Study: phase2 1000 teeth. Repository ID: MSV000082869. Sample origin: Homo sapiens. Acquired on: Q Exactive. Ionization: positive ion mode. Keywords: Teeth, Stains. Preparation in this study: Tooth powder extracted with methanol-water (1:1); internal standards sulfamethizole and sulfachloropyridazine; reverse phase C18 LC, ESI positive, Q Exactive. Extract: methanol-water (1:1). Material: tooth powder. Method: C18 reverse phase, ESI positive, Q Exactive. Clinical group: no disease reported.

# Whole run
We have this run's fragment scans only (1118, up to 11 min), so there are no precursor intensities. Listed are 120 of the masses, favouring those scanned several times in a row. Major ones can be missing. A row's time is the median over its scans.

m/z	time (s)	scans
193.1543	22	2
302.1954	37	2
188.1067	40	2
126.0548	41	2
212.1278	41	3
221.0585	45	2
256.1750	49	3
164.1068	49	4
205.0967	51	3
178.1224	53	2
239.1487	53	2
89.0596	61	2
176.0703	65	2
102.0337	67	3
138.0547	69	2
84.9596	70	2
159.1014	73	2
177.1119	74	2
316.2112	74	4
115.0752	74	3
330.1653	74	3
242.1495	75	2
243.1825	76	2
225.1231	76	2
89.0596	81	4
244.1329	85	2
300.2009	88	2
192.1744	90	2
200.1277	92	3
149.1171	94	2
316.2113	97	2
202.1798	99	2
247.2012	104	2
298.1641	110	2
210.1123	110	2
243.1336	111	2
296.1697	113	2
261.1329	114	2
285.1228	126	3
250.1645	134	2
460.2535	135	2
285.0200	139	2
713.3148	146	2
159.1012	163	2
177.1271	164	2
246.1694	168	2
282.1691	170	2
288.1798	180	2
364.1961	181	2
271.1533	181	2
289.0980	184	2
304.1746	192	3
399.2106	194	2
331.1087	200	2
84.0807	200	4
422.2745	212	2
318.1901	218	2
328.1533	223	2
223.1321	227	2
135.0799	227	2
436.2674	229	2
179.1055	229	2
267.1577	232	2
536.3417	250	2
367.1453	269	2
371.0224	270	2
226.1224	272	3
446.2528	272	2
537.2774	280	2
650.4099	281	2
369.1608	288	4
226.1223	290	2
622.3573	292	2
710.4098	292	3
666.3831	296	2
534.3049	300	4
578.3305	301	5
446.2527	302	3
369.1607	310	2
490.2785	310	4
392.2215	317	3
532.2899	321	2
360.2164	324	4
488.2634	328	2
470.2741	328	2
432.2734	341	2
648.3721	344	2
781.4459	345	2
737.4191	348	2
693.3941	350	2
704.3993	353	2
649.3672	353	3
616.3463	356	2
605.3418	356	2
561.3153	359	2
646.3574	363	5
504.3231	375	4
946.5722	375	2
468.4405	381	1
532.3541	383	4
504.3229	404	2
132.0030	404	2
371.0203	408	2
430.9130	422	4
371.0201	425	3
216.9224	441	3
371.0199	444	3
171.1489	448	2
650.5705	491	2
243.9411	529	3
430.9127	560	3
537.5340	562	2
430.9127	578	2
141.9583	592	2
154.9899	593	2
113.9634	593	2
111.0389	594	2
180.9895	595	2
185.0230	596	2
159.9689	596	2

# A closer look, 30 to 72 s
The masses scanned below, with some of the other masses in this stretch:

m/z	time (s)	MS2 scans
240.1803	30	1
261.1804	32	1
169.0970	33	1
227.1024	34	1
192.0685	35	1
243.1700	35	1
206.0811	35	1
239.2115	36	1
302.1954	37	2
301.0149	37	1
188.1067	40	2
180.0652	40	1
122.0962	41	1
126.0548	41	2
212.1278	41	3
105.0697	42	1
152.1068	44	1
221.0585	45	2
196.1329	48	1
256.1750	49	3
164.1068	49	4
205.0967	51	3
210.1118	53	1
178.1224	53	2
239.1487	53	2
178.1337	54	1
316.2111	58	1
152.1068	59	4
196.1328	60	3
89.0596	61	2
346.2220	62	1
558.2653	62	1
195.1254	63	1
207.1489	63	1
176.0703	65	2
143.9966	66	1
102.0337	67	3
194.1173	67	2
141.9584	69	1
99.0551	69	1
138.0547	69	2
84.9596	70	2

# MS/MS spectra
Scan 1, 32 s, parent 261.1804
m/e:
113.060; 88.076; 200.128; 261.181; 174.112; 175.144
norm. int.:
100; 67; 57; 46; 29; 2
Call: Composition C12H25N2O4+; not identified further.
Fragment ions: 88.076 C4H10NO+ loss of C8H15NO3; 113.060 C6H9O2+ loss of C6H16N2O2; 174.112 C8H16NO3+ loss of C4H9NO; 200.128 C10H18NO3+ loss of C2H7NO; 261.181 C12H25N2O4+ (precursor)

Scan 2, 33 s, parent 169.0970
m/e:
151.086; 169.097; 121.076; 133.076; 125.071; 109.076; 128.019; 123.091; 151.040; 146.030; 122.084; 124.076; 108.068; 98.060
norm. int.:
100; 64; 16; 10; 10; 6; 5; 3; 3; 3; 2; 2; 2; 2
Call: Likely formula C8H12N2O2 ([M+H]+, ion C8H13N2O2+). Likely class: Diazines.
Fragment ions: 109.076 C6H9N2+ loss of C2H4O2; 121.076 C7H9N2+ loss of CH4O2; 125.071 C6H9N2O+ loss of C2H4O; 133.076 C8H9N2+ loss of 2 H2O; 151.086 C8H11N2O+ loss of H2O; 169.097 C8H13N2O2+ (precursor)
Possible structures for C8H12N2O2 [M+H]+ (probability): 2-[5-(2-hydroxyethyl)pyrazin-2-yl]ethanol, OCCc1cnc(CCO)cn1 (0.24); 2-[6-(2-hydroxyethyl)pyrazin-2-yl]ethanol, OCCc1cncc(CCO)n1 (0.15); 2-[3-(2-hydroxyethyl)pyrazin-2-yl]ethanol, OCCc1nccnc1CCO (0.04); not listed (0.57)

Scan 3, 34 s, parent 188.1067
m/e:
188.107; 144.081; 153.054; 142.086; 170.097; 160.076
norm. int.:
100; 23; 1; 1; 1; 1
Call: Likely formula C12H13NO ([M+H]+, ion C12H14NO+).
Fragment ions: 144.081 C10H10N+ loss of C2H4O; 188.107 C12H14NO+ (precursor)
Possible structures for C12H14NO [M]+ (probability): 2-(4-methylquinolin-1-ium-1-yl)ethanol, Cc1cc[n+](CCO)c2ccccc12 (0.10); not listed (0.90)

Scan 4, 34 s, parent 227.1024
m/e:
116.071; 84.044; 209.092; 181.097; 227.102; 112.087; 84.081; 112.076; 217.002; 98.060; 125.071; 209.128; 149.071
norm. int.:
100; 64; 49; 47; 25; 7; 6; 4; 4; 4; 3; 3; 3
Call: Tentative: PyroGlu-Pro (C10H14N2O4, [M+H]+), O=C1CCC(C(=O)N2CCCC2C(=O)O)N1, or a close isomer.
Fragment ions: 84.044 C4H6NO+ loss of C6H9NO3; 84.081 C5H10N+ loss of C5H5NO4; 98.060 C5H8NO+ loss of C5H7NO3; 116.071 C5H10NO2+ loss of C5H5NO2; 181.097 C9H13N2O2+ loss of CH2O2; 209.092 C10H13N2O3+ loss of H2O; 227.102 C10H15N2O4+ (precursor)

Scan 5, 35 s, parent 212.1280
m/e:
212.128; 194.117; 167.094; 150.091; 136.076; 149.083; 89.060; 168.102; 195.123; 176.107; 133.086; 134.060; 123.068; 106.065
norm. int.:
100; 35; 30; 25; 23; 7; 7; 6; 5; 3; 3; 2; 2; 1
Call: Composition C11H18NO3+; not identified further.
Fragment ions: 134.060 C8H8NO+; 136.076 C8H10NO+ loss of C3H8O2; 149.083 C9H11NO+•; 150.091 C9H12NO+ loss of C2H6O2; 167.094 C9H13NO2+•; 168.102 C9H14NO2+ loss of C2H4O; 176.107 C11H14NO+ loss of 2 H2O; 194.117 C11H16NO2+ loss of H2O; 212.128 C11H18NO3+ (precursor)

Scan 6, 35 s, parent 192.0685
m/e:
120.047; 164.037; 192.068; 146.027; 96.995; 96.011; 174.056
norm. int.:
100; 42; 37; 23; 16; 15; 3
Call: Likely formula C7H13NO3S ([M+H]+, ion C7H14NO3S+).
Fragment ions: 96.011 CH6NO2S+ loss of C6H8O; 96.995 CH5O3S+ loss of C6H9N; 120.047 C4H10NOS+ loss of C3H4O2; 146.027 C5H8NO2S+ loss of C2H6O; 164.037 C5H10NO3S+ loss of C2H4; 192.068 C7H14NO3S+ (precursor)

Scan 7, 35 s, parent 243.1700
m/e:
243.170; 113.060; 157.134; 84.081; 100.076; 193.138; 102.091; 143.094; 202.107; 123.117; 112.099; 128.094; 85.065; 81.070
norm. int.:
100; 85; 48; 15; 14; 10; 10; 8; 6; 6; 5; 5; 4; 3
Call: Likely formula C12H22N2O3 ([M+H]+, ion C12H23N2O3+).
Fragment ions: 84.081 C5H10N+ loss of C7H13NO3; 85.065 C5H9O+ loss of C7H14N2O2; 100.076 C5H10NO+ loss of C7H13NO2; 102.091 C5H12NO+ loss of C7H11NO2; 113.060 C6H9O2+ loss of C6H14N2O; 123.117 C9H15+ loss of C3H8N2O3; 157.134 C8H17N2O+ loss of C4H6O2; 243.170 C12H23N2O3+ (precursor)
Possible structures for C12H22N2O3 [M+H]+ (probability): C=C(C)C(=O)OCCN1CCN(CCO)CC1 (0.14); not listed (0.86)

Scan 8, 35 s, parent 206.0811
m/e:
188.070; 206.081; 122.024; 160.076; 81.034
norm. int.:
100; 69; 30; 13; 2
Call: Likely formula C11H11NO3 ([M+H]+, ion C11H12NO3+).
Fragment ions: 122.024 C6H4NO2+ loss of C5H8O; 160.076 C10H10NO+ loss of CH2O2; 188.070 C11H10NO2+ loss of H2O; 206.081 C11H12NO3+ (precursor)
Possible structures for C11H11NO3 [M+H]+ (probability): C#CCCC(=O)Nc1c(O)cccc1O (in silico) (0.14); 3-[(4-hydroxyanilino)methylidene]oxolan-2-one, O=C1OCCC1=CNc1ccc(O)cc1 (0.05); not listed (0.81)

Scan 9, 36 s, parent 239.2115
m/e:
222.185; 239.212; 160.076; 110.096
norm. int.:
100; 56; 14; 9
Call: Composition C14H27N2O+; not identified further.
Fragment ions: 110.096 C7H12N+ loss of C7H15NO; 222.185 C14H24NO+ loss of NH3; 239.212 C14H27N2O+ (precursor)

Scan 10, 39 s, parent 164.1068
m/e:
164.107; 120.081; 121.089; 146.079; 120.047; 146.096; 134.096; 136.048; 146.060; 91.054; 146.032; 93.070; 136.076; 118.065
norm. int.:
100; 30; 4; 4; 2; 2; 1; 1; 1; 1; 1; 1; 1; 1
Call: Composition C10H14NO+; not identified further.
Fragment ions: 120.081 C8H10N+ loss of C2H4O; 121.089 C8H11N+•; 134.096 C9H12N+ loss of CH2O; 146.096 C10H12N+ loss of H2O; 164.107 C10H14NO+ (precursor)

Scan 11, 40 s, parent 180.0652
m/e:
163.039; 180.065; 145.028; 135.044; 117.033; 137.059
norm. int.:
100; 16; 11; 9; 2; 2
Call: Composition C9H10NO3+; not identified further. Likely class: Cinnamic acids and derivatives.
Fragment ions: 135.044 C8H7O2+ loss of CH3NO; 145.028 C9H5O2+ loss of H2O + NH3; 163.039 C9H7O3+ loss of NH3; 180.065 C9H10NO3+ (precursor)

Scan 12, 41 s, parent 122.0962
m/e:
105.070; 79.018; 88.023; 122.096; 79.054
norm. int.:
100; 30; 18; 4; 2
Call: Composition C8H12N+; not identified further.
Fragment ions: 105.070 C8H9+ loss of NH3; 122.096 C8H12N+ (precursor)

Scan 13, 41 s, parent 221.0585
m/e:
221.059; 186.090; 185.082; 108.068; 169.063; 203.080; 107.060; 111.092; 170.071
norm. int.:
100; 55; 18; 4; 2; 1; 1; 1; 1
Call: Likely formula C10H9ClN4 ([M+H]+, ion C10H10ClN4+).
Fragment ions: 185.082 C10H9N4+ loss of HCl; 186.090 C10H10N4+•; 221.059 C10H10ClN4+ (precursor)
Possible structures for C10H9ClN4 [M+H]+ (probability): 4-N-(6-chloropyridazin-3-yl)benzene-1,4-diamine, Nc1ccc(Nc2ccc(Cl)nn2)cc1 (0.15); 4-N-(5-chloropyrimidin-2-yl)benzene-1,4-diamine, Nc1ccc(Nc2ncc(Cl)cn2)cc1 (0.04); Nc1ccc(Nc2nccc(Cl)n2)cc1 (in silico) (0.03); not listed (0.78)

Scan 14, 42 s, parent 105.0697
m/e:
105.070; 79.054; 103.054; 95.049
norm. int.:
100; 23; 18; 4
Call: Composition C8H9+; not identified further.
Fragment ions: 79.054 C6H7+ loss of C2H2; 105.070 C8H9+ (precursor)

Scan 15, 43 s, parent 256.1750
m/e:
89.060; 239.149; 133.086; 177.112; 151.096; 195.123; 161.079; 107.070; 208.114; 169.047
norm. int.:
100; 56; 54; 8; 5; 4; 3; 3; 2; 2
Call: Best structure, with high confidence: pentaethylene glycol, OCCOCCOCCOCCOCCO (C10H22O6, [M+NH4]+). Likely class: Organooxygen compounds.
Fragment ions: 89.060 C4H9O2+ (*CCOCCO); 133.086 C6H13O3+ (*CCOCCOCCO); 151.096 C6H15O4+ (*OCCOCCOCCO); 177.112 C8H17O4+ (*CCOCCOCCOCCO); 195.123 C8H19O5+ (*OCCOCCOCCOCCO); 239.149 C10H23O6+ loss of NH3
Possible structures for C10H22O6 [M+NH4]+ (probability): pentaethylene glycol, OCCOCCOCCOCCOCCO (0.91); not listed (0.09)

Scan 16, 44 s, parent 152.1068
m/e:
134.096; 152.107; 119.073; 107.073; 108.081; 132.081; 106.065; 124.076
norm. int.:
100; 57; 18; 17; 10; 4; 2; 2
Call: Likely formula C9H13NO ([M+H]+, ion C9H14NO+).
Fragment ions: 107.073 C7H9N+•; 108.081 C7H10N+ loss of C2H4O; 119.073 C8H9N+•; 134.096 C9H12N+ loss of H2O; 152.107 C9H14NO+ (precursor)

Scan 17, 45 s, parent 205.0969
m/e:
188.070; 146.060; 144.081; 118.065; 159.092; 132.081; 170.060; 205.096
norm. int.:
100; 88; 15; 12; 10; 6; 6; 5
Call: Putatively Tryptophan (C11H12N2O2, [M+H]+): C(N)(Cc1c[nH]c2ccccc12)C(=O)O Could also be O=C(O)CNCc1c[nH]c2ccccc12.
Fragment ions: 118.065 C8H8N+ loss of C3H5NO2; 132.081 C9H10N+ loss of C2H3NO2; 144.081 C10H10N+ loss of CH3NO2; 146.060 C9H8NO+ loss of C2H5NO; 159.092 C10H11N2+ loss of CH2O2; 170.060 C11H8NO+ loss of H2O + NH3; 188.070 C11H10NO2+ loss of NH3; 205.096 C11H13N2O2+ (precursor)

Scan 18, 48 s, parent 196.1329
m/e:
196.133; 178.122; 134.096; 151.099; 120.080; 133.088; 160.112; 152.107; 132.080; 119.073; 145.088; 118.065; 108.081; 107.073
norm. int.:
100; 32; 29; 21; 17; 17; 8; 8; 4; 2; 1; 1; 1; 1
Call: Neutral formula C11H17NO2 ([M+H]+); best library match 2,2'-[(4-Methylphenyl)imino]diethanol, SMILES Cc1ccc(N(CCO)CCO)cc1.
Fragment ions: 108.081 C7H10N+ loss of C4H8O2; 118.065 C8H8N+; 120.080 C8H10N+ loss of C3H8O2; 132.080 C9H10N+; 134.096 C9H12N+ loss of C2H6O2; 151.099 C9H13NO+•; 152.107 C9H14NO+ loss of C2H4O; 160.112 C11H14N+ loss of 2 H2O; 178.122 C11H16NO+ loss of H2O; 196.133 C11H18NO2+ (precursor)

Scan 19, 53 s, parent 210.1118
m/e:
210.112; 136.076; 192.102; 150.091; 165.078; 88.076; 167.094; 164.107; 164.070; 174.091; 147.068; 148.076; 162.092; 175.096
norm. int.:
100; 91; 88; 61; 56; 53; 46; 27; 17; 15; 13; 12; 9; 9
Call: Likely formula C11H15NO3 ([M+H]+, ion C11H16NO3+).
Fragment ions: 88.076 C4H10NO+ loss of C7H6O2; 136.076 C8H10NO+ loss of C3H6O2; 147.068 C9H9NO+•; 148.076 C9H10NO+ loss of C2H6O2; 150.091 C9H12NO+ loss of C2H4O2; 162.092 C10H12NO+ loss of CH4O2; 164.070 C9H10NO2+ loss of C2H6O; 164.107 C10H14NO+ loss of CH2O2; 165.078 C9H11NO2+•; 167.094 C9H13NO2+•; 174.091 C11H12NO+ loss of 2 H2O; 192.102 C11H14NO2+ loss of H2O; 210.112 C11H16NO3+ (precursor)

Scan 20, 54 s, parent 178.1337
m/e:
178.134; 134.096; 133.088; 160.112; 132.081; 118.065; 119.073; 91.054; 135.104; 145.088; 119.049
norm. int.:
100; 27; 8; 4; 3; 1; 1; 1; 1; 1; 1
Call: Likely formula C10H15N3 ([M+H]+, ion C10H16N3+).
Fragment ions: 118.065 C8H8N+ loss of C2H8N2; 132.081 C9H10N+ loss of CH6N2; 134.096 C9H12N+ loss of CH4N2; 178.134 C10H16N3+ (precursor)

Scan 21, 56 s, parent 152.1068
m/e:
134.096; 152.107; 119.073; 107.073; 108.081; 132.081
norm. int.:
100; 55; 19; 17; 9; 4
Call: Composition C9H14NO+; not identified further.
Fragment ions: 107.073 C7H9N+•; 108.081 C7H10N+ loss of C2H4O; 119.073 C8H9N+•; 134.096 C9H12N+ loss of H2O; 152.107 C9H14NO+ (precursor)

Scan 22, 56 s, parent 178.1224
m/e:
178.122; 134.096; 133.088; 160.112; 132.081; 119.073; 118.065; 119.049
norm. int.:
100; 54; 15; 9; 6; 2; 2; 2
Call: Composition C11H16NO+; not identified further.
Fragment ions: 118.065 C8H8N+ loss of C3H8O; 132.081 C9H10N+ loss of C2H6O; 134.096 C9H12N+ loss of C2H4O; 160.112 C11H14N+ loss of H2O; 178.122 C11H16NO+ (precursor)

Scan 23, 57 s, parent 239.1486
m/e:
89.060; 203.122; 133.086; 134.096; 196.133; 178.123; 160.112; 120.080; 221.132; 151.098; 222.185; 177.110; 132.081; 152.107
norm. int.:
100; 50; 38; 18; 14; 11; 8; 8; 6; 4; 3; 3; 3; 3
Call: This mass peaks at the same time as that of scan 15, and together they fit one molecule, C10H22O6, as [M+NH4]+ there and [M+H]+ here. [M+H]+ of C10H22O6, probably pentaethylene glycol, OCCOCCOCCOCCOCCO.
Fragment ions: 89.060 C4H9O2+ (*CCOCCO); 133.086 C6H13O3+ (*CCOCCOCCO)
Possible structures for C10H22O6 [M+H]+ (probability): pentaethylene glycol, OCCOCCOCCOCCOCCO (0.72); 2-[2-[1-[2-(2-hydroxyethoxy)ethoxy]ethoxy]ethoxy]ethanol, CC(OCCOCCO)OCCOCCO (0.04); not listed (0.24)

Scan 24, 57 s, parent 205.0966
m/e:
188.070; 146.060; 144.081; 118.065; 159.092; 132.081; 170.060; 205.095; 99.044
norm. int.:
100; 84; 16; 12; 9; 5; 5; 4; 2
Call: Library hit: Tryptophan; C11H12N2O2; [M+H]+; NC(Cc1c[nH]c2ccccc12)C(=O)O. Could also be O=C(O)CNCc1c[nH]c2ccccc12.
Fragment ions: 118.065 C8H8N+ loss of C3H5NO2; 132.081 C9H10N+ loss of C2H3NO2; 144.081 C10H10N+ loss of CH3NO2; 146.060 C9H8NO+ loss of C2H5NO; 159.092 C10H11N2+ loss of CH2O2; 170.060 C11H8NO+ loss of H2O + NH3; 188.070 C11H10NO2+ loss of NH3; 205.095 C11H13N2O2+ (precursor)

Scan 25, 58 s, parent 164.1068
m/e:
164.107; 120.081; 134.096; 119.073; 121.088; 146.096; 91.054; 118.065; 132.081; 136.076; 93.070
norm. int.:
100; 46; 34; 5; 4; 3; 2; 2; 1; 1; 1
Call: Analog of 2-(N-Ethyl-m-toluidino)ethanol (CCN(CCO)c1cccc(C)c1); mass difference -16.0313, -CH4. So [M+H]+ of C10H13NO. The scaffold is a hypothesis.
Fragment ions: 91.054 C7H7+ loss of C3H7NO; 93.070 C7H9+ loss of C3H5NO; 118.065 C8H8N+ loss of C2H6O; 120.081 C8H10N+ loss of C2H4O; 132.081 C9H10N+ loss of CH4O; 134.096 C9H12N+ loss of CH2O; 136.076 C8H10NO+ loss of C2H4; 146.096 C10H12N+ loss of H2O; 164.107 C10H14NO+ (precursor)

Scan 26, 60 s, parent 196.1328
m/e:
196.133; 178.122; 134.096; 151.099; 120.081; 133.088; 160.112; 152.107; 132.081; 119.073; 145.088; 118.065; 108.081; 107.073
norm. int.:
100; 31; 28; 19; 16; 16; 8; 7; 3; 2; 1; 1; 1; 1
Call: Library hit: 2,2'-[(4-Methylphenyl)imino]diethanol; C11H17NO2; [M+H]+; Cc1ccc(N(CCO)CCO)cc1.
Fragment ions: 108.081 C7H10N+ loss of C4H8O2; 118.065 C8H8N+; 120.081 C8H10N+ loss of C3H8O2; 132.081 C9H10N+; 134.096 C9H12N+ loss of C2H6O2; 151.099 C9H13NO+•; 152.107 C9H14NO+ loss of C2H4O; 160.112 C11H14N+ loss of 2 H2O; 178.122 C11H16NO+ loss of H2O; 196.133 C11H18NO2+ (precursor)

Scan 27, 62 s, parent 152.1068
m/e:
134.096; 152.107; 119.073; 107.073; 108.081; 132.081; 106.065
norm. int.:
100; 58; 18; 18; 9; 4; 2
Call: Composition C9H14NO+; not identified further.
Fragment ions: 107.073 C7H9N+•; 108.081 C7H10N+ loss of C2H4O; 119.073 C8H9N+•; 134.096 C9H12N+ loss of H2O; 152.107 C9H14NO+ (precursor)

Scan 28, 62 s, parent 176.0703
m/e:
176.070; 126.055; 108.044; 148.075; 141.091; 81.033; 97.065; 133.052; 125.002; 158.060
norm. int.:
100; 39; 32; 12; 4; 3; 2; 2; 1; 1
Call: Composition C10H10NO2+; not identified further.
Fragment ions: 81.033 C5H5O+ loss of C5H5NO; 108.044 C6H6NO+ loss of C4H4O; 126.055 C6H8NO2+ loss of C4H2; 148.075 C9H10NO+ loss of CO; 176.070 C10H10NO2+ (precursor)

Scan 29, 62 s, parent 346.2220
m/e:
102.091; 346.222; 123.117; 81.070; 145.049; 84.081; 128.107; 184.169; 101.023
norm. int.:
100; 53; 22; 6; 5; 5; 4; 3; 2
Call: Composition C17H32NO6+; not identified further.
Fragment ions: 81.070 C6H9+; 84.081 C5H10N+; 102.091 C5H12NO+; 123.117 C9H15+; 145.049 C6H9O4+; 346.222 C17H32NO6+ (precursor)

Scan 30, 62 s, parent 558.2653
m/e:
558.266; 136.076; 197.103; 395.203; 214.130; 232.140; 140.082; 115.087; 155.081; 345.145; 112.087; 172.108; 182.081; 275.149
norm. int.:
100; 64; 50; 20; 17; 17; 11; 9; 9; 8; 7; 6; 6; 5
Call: Likely formula C26H35N7O7 ([M+H]+, ion C26H36N7O7+). Likely class: Polypeptides.
Fragment ions: 112.087 C5H10N3+; 115.087 C5H11N2O+; 136.076 C8H10NO+; 140.082 C6H10N3O+; 155.081 C7H11N2O2+; 172.108 C7H14N3O2+; 182.081 C9H12NO3+; 197.103 C8H13N4O2+; 214.130 C8H16N5O2+; 232.140 C8H18N5O3+; 345.145 C18H21N2O5+; 395.203 C17H27N6O5+ loss of C9H9NO2; 558.266 C26H36N7O7+ (precursor)
Possible structures for C26H35N7O7 [M+H]+ (probability): N=C(N)NCCCC(NC(=O)CN)C(=O)NC(Cc1ccc(O)cc1)C(=O)NC(Cc1ccc(O)cc1)C(=O)O (in silico) (0.13); not listed (0.87)

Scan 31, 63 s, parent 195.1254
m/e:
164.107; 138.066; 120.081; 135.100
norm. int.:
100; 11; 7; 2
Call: Small ions: 164.107 C10H14NO+, 138.066 C6H8N3O+, 120.081 C8H10N+. No confident formula. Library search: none.

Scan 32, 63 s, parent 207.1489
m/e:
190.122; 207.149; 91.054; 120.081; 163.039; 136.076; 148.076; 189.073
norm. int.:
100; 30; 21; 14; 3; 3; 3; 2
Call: Likely formula C12H18N2O ([M+H]+, ion C12H19N2O+). Likely class: Benzene and substituted derivatives.
Fragment ions: 91.054 C7H7+ loss of C5H12N2O; 120.081 C8H10N+ loss of C4H9NO; 190.122 C12H16NO+ loss of NH3; 207.149 C12H19N2O+ (precursor)
Possible structures for C12H18N2O [M+H]+ (probability): N-(4-aminobutyl)-2-phenylacetamide, NCCCCNC(=O)Cc1ccccc1 (in silico) (0.23); not listed (0.77)

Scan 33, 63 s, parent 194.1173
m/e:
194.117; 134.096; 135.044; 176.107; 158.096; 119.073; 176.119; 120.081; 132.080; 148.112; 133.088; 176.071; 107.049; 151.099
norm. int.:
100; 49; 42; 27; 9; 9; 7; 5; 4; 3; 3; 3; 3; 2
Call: Likely formula C11H15NO2 ([M+H]+, ion C11H16NO2+).
Fragment ions: 107.049 C7H7O+ loss of C4H9NO; 119.073 C8H9N+•; 120.081 C8H10N+ loss of C3H6O2; 132.080 C9H10N+ loss of C2H6O2; 134.096 C9H12N+ loss of C2H4O2; 135.044 C8H7O2+ loss of C3H9N; 148.112 C10H14N+ loss of CH2O2; 158.096 C11H12N+ loss of 2 H2O; 176.107 C11H14NO+ loss of H2O; 194.117 C11H16NO2+ (precursor)

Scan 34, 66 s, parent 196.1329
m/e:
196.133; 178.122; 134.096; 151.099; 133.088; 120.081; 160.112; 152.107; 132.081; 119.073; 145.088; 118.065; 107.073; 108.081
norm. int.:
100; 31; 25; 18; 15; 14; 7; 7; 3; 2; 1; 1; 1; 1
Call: C11H17NO2, seen as [M+H]+. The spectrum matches 2,2'-[(4-Methylphenyl)imino]diethanol, Cc1ccc(N(CCO)CCO)cc1 (MSI level 2).
Fragment ions: 108.081 C7H10N+ loss of C4H8O2; 118.065 C8H8N+; 120.081 C8H10N+ loss of C3H8O2; 132.081 C9H10N+; 134.096 C9H12N+ loss of C2H6O2; 151.099 C9H13NO+•; 152.107 C9H14NO+ loss of C2H4O; 160.112 C11H14N+ loss of 2 H2O; 178.122 C11H16NO+ loss of H2O; 196.133 C11H18NO2+ (precursor)

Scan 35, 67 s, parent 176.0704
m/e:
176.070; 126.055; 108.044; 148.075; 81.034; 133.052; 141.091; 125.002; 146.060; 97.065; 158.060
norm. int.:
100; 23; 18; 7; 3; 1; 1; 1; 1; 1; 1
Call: Composition C10H10NO2+; not identified further.
Fragment ions: 81.034 C5H5O+ loss of C5H5NO; 108.044 C6H6NO+ loss of C4H4O; 126.055 C6H8NO2+ loss of C4H2; 148.075 C9H10NO+ loss of CO; 176.070 C10H10NO2+ (precursor)

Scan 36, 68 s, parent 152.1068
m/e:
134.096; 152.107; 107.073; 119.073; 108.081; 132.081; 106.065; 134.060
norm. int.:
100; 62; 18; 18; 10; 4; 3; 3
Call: Composition C9H14NO+; not identified further.
Fragment ions: 107.073 C7H9N+•; 108.081 C7H10N+ loss of C2H4O; 119.073 C8H9N+•; 134.096 C9H12N+ loss of H2O; 152.107 C9H14NO+ (precursor)

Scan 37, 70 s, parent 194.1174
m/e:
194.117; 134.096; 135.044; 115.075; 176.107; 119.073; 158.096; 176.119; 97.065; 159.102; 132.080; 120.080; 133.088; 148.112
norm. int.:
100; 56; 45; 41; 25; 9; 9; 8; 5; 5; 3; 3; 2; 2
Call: Composition C11H16NO2+; not identified further.
Fragment ions: 97.065 C6H9O+ loss of C5H7NO; 115.075 C6H11O2+ loss of C5H5N; 119.073 C8H9N+•; 120.080 C8H10N+ loss of C3H6O2; 132.080 C9H10N+ loss of C2H6O2; 134.096 C9H12N+ loss of C2H4O2; 135.044 C8H7O2+ loss of C3H9N; 148.112 C10H14N+ loss of CH2O2; 158.096 C11H12N+ loss of 2 H2O; 176.107 C11H14NO+ loss of H2O; 194.117 C11H16NO2+ (precursor)

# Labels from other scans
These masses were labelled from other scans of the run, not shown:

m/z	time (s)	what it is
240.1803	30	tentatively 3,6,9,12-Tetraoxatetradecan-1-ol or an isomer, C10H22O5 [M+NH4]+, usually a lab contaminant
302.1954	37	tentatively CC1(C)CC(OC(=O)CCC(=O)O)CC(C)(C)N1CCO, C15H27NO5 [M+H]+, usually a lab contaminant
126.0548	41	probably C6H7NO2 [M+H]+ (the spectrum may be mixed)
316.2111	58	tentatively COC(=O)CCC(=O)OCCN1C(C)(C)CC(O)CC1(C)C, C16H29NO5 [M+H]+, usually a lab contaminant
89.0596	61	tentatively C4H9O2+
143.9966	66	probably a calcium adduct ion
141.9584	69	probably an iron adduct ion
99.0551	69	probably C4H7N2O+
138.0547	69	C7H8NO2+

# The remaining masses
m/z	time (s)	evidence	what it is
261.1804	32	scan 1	C12H25N2O4+
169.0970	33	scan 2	probably C8H12N2O2 [M+H]+
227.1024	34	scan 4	tentatively PyroGlu-Pro or an isomer, C10H14N2O4 [M+H]+
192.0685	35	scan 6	probably C7H13NO3S [M+H]+
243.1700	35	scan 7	probably C12H22N2O3 [M+H]+
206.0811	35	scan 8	probably C11H11NO3 [M+H]+
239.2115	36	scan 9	C14H27N2O+
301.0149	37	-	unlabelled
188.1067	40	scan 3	probably C12H13NO [M+H]+
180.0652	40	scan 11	C9H10NO3+
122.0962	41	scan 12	C8H12N+
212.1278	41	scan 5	C11H18NO3+
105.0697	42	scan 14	C8H9+
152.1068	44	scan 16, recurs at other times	probably C9H13NO [M+H]+ (perhaps background, or a peak's tail)
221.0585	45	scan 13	probably C10H9ClN4 [M+H]+
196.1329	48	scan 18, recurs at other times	putatively 2,2'-[(4-Methylphenyl)imino]diethanol, C11H17NO2 [M+H]+, usually a lab contaminant (perhaps background, or a peak's tail)
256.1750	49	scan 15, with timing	probably [M+NH4]+ of the molecule that gives 239.1487 (likely pentaethylene glycol), usually a lab contaminant
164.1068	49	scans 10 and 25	probably C10H13NO [M+H]+
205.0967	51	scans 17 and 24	putatively Tryptophan or an isomer, C11H12N2O2 [M+H]+
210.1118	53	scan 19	probably C11H15NO3 [M+H]+
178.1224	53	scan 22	C11H16NO+
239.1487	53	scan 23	likely pentaethylene glycol, C10H22O6 [M+H]+, usually a lab contaminant
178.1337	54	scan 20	probably C10H15N3 [M+H]+
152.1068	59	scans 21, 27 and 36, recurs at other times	C9H14NO+ (perhaps background, or a peak's tail)
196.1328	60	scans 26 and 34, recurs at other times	putatively 2,2'-[(4-Methylphenyl)imino]diethanol, C11H17NO2 [M+H]+, usually a lab contaminant (perhaps background, or a peak's tail)
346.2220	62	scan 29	C17H32NO6+
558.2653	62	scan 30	probably C26H35N7O7 [M+H]+
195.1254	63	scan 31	unlabelled
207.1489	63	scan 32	probably C12H18N2O [M+H]+
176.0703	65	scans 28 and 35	C10H10NO2+
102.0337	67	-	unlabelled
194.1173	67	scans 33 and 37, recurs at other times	probably C11H15NO2 [M+H]+ (perhaps background, or a peak's tail)
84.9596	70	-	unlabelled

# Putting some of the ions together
- At 53 s, 2 masses probably come from one molecule, likely pentaethylene glycol (C10H22O6), usually a lab contaminant: 239.1487 [M+H]+ and 256.1750 [M+NH4]+.